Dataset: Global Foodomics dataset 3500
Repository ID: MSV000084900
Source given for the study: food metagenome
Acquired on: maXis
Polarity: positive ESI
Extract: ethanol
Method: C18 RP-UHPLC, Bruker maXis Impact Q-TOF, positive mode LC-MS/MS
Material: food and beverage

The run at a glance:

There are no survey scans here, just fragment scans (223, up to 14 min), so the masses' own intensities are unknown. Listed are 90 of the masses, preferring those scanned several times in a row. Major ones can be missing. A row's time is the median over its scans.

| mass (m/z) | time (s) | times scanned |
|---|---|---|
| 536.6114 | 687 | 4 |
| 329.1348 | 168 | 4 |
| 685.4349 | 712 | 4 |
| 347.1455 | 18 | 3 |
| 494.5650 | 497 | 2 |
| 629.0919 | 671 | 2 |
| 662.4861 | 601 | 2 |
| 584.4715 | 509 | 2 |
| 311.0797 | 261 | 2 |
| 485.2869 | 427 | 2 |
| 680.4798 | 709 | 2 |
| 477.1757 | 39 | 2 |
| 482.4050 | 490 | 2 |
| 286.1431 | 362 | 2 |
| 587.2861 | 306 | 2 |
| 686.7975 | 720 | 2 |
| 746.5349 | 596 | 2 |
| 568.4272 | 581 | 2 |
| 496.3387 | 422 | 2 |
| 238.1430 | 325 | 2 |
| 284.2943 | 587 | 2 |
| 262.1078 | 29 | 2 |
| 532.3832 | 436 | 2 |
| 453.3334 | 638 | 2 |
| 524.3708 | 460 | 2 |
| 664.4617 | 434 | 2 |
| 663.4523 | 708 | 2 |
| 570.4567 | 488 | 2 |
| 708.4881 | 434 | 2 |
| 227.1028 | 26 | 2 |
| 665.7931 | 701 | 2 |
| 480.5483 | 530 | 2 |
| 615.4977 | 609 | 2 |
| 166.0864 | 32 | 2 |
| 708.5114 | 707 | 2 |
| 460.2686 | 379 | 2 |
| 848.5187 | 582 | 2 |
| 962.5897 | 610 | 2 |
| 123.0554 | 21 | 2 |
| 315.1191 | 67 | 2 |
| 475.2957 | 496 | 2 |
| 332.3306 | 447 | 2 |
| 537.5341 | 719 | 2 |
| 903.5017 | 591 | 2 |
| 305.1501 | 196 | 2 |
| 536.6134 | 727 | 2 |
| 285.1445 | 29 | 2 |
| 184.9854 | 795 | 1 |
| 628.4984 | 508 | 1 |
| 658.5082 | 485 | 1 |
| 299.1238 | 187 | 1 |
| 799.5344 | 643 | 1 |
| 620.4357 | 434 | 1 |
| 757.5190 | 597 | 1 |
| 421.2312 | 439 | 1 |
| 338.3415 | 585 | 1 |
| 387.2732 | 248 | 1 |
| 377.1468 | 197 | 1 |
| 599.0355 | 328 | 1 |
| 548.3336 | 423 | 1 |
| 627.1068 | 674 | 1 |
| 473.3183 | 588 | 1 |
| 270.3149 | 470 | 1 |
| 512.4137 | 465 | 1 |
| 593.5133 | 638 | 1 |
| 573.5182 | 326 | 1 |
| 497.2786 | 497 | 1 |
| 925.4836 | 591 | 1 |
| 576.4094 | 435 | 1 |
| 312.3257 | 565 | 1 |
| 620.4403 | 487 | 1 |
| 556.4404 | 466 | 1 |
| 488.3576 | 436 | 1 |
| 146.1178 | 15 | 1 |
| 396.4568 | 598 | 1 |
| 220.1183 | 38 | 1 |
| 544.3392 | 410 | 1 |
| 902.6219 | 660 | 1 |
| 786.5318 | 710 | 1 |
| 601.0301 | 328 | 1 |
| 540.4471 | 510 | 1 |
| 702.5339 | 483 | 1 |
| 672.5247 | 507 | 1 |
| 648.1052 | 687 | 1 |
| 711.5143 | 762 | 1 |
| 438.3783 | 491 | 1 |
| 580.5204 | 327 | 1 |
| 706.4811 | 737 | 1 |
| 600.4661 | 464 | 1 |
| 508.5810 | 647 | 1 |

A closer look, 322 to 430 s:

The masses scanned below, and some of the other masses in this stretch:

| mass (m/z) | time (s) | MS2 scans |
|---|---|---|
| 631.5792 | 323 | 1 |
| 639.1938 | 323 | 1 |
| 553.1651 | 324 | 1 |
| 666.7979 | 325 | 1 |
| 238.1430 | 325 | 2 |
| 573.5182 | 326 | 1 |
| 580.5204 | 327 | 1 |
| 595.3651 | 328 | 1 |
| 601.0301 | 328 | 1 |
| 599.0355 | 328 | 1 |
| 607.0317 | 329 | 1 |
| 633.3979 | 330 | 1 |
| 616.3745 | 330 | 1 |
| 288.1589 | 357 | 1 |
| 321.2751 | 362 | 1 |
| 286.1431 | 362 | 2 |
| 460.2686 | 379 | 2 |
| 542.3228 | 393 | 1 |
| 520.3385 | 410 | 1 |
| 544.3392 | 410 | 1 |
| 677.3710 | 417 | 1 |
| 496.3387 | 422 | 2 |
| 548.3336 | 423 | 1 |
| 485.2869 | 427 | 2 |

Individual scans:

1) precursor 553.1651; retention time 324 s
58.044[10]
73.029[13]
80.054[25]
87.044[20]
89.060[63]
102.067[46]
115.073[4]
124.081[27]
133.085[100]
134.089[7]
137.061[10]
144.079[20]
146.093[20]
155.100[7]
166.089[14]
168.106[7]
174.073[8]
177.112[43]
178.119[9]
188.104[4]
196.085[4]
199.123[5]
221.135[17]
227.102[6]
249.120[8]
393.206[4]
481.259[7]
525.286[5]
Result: Low-mass fragments fit 89.060 C4H9O2+, 87.044 C4H7O2+, 73.029 C3H5O2+. Commonly read as 89.060 (polyethylene glycol unit), though other structures fit. Formula: undetermined. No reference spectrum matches.

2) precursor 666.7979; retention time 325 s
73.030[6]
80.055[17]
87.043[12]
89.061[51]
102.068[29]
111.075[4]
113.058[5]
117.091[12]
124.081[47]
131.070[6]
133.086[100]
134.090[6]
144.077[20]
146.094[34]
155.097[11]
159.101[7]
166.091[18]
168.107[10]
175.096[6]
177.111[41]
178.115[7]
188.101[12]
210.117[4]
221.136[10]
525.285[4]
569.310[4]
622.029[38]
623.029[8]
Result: Low-mass fragments fit 117.091 C6H13O2+, 89.061 C4H9O2+, 87.043 C4H7O2+, 73.030 C3H5O2+. Commonly read as 89.061 (polyethylene glycol unit), though other structures fit. Formula: undetermined. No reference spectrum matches.

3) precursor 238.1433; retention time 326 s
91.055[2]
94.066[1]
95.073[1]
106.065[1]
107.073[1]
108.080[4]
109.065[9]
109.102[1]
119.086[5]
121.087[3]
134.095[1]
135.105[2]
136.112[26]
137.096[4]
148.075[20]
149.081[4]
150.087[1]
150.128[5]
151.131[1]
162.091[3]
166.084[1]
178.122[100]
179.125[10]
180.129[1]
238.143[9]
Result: Mass differences fit C2H4O2 to 178.122. Peaks explained: 178.122 C11H16NO+, 148.075 C9H10NO+, 136.112 C9H14N+. Ion C13H20NO3+, likely [M+H]+ of C13H19NO3; structure open.

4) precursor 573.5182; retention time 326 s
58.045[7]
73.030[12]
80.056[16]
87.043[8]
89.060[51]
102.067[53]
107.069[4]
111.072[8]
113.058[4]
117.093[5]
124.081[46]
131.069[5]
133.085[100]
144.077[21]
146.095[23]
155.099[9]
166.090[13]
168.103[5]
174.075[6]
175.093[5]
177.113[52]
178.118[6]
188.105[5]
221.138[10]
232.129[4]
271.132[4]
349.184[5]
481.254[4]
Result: Low-mass fragments fit 89.060 C4H9O2+, 87.043 C4H7O2+. Commonly read as 89.060 (polyethylene glycol unit), though other structures fit. Formula: undetermined. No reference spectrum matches.

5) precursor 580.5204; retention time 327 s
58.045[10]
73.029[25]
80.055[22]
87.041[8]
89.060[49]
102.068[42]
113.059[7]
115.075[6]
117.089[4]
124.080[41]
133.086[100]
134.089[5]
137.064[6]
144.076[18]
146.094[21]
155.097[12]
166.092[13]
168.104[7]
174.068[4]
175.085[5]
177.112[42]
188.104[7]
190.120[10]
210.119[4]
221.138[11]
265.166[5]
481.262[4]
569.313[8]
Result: Low-mass fragments fit 144.076 C5H10N3O2+, 89.060 C4H9O2+, 73.029 C3H5O2+. Commonly read as 89.060 (polyethylene glycol unit), though other structures fit. Formula: undetermined. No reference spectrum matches.

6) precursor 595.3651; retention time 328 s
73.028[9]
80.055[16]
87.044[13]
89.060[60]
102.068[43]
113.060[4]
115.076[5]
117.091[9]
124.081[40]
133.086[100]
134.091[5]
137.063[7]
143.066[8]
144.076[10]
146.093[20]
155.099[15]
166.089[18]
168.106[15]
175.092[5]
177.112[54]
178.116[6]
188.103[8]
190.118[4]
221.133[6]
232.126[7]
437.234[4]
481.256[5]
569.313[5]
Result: Low-mass fragments fit 144.076 C5H10N3O2+, 115.076 C6H11O2+, 89.060 C4H9O2+, 87.044 C4H7O2+, 73.028 C3H5O2+. Commonly read as 89.060 (polyethylene glycol unit), though other structures fit. Formula: undetermined. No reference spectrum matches.

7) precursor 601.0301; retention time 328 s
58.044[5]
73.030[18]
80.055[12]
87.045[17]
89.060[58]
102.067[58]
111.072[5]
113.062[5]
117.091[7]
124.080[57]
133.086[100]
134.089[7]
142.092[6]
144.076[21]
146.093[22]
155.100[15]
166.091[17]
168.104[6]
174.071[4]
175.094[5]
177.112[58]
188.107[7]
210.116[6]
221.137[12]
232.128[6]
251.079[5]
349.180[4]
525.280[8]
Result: Low-mass fragments fit 89.060 C4H9O2+, 87.045 C4H7O2+. Commonly read as 89.060 (polyethylene glycol unit), though other structures fit. Formula: undetermined. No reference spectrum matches.

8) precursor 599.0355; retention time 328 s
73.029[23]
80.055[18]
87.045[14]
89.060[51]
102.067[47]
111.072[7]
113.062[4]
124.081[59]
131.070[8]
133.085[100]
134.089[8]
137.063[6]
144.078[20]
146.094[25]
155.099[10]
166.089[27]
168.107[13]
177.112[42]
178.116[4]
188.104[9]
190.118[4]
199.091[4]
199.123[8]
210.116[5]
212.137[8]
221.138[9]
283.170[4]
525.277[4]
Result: Low-mass fragments fit 89.060 C4H9O2+, 87.045 C4H7O2+, 73.029 C3H5O2+. Commonly read as 89.060 (polyethylene glycol unit), though other structures fit. Formula: undetermined. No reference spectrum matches.

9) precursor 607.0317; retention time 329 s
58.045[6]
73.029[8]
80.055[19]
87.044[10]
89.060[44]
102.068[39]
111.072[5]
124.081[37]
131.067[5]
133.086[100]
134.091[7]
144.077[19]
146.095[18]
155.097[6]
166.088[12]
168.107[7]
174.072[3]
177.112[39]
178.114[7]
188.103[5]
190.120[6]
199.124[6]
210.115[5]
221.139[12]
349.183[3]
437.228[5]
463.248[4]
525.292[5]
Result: Low-mass fragments fit 89.060 C4H9O2+, 87.044 C4H7O2+, 73.029 C3H5O2+. Commonly read as 89.060 (polyethylene glycol unit), though other structures fit. Formula: undetermined. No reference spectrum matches.

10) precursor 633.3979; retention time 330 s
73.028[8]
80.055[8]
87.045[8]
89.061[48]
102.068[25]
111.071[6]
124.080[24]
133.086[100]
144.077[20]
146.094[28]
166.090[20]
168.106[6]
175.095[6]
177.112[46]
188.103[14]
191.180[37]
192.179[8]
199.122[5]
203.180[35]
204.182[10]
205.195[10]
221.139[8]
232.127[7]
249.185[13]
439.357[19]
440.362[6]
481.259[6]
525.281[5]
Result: Likely Calenduloside E, CC1(C)CCC2(C(=O)O)CCC3(C)C(=CCC4C5(C)CCC(OC6OC(C(=O)O)C(O)C(O)C6O)C(C)(C)C5CCC43C)C2C1 or a close isomer (C36H56O9, [M+H]+). This scan alone may not settle the call.

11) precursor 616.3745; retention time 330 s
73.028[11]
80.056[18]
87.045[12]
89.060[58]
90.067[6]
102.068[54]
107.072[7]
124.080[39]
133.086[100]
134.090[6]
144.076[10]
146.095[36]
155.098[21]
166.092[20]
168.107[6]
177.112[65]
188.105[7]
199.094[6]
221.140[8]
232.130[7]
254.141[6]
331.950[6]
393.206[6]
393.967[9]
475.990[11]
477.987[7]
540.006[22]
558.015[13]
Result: Low-mass fragments fit 144.076 C5H10N3O2+, 89.060 C4H9O2+, 87.045 C4H7O2+, 73.028 C3H5O2+. Commonly read as 89.060 (polyethylene glycol unit), though other structures fit. Formula: undetermined. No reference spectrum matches.

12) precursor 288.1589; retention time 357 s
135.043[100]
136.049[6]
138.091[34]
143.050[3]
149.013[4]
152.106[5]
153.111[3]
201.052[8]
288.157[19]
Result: Ion formula probably C17H22NO3+. This scan alone may not settle the call.

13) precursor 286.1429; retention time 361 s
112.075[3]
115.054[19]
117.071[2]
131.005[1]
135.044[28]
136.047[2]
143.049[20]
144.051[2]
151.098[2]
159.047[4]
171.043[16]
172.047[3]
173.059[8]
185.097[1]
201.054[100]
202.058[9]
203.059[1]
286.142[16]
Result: Assigned ions: 201.054 C12H9O3+, 143.049 C10H7O+, 135.044 C8H7O2+. Level 2: Piperine | C17H19NO3 | [M+H]+ | O=C(C=CC=Cc1ccc2c(c1)OCO2)N1CCCCC1

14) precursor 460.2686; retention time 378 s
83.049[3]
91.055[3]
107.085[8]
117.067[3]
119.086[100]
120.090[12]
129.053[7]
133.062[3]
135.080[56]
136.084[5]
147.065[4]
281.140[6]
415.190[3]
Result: Low-mass fragments fit 119.086 C9H11+, 107.085 C8H11+. Formula: undetermined. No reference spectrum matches.

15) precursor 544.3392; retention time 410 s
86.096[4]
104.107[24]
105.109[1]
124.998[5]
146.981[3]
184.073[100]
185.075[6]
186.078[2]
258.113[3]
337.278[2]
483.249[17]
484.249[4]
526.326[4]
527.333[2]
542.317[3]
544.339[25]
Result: Likely the lipid LPC 20:4 (C28H50NO7P, [M+H]+).

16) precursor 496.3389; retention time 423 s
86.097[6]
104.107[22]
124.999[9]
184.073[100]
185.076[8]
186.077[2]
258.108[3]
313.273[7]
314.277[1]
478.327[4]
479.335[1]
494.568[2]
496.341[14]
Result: Fragments are those of a lysophosphatidylcholine. Mass fits LPC 16:0, C24H50NO7P, as [M+H]+. Branching and the place of the chain on the backbone are not determined.

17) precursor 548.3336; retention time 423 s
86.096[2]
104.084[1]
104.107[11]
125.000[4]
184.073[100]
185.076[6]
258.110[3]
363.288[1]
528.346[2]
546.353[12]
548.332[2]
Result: Ion formula probably C27H51NO8P+.

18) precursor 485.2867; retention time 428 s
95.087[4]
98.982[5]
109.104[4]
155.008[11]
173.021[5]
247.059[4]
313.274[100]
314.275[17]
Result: Fragment formulas: 313.274 C19H37O3+, 173.021 C3H10O6P+. Lipid LPG 16:0 (C22H45O9P, [M+H]+), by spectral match.

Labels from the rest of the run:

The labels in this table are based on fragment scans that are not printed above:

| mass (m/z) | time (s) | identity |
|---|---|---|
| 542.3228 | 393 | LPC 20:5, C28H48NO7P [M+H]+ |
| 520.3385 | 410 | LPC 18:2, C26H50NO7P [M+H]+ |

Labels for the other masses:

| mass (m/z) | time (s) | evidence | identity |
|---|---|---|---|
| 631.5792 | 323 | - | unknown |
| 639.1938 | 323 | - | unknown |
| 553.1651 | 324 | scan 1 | unknown |
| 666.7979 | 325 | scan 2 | unknown |
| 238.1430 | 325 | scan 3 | probably C13H19NO3 [M+H]+ |
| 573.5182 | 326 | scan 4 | unknown |
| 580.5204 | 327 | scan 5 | unknown |
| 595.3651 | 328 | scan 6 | unknown |
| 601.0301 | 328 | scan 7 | unknown |
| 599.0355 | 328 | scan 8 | unknown |
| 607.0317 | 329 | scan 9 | unknown |
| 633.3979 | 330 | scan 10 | likely Calenduloside E or an isomer, C36H56O9 [M+H]+ |
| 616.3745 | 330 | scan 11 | unknown |
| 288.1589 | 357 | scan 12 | tentatively C17H22NO3+ |
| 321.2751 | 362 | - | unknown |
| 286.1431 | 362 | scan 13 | putatively Piperine, C17H19NO3 [M+H]+ |
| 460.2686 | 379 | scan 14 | unknown |
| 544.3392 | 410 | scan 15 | likely LPC 20:4, C28H50NO7P [M+H]+ |
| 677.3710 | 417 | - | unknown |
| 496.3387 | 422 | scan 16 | LPC 16:0, C24H50NO7P [M+H]+ |
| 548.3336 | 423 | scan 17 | tentatively C27H51NO8P+ |
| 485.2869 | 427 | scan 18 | putatively LPG 16:0, C22H45O9P [M+H]+ |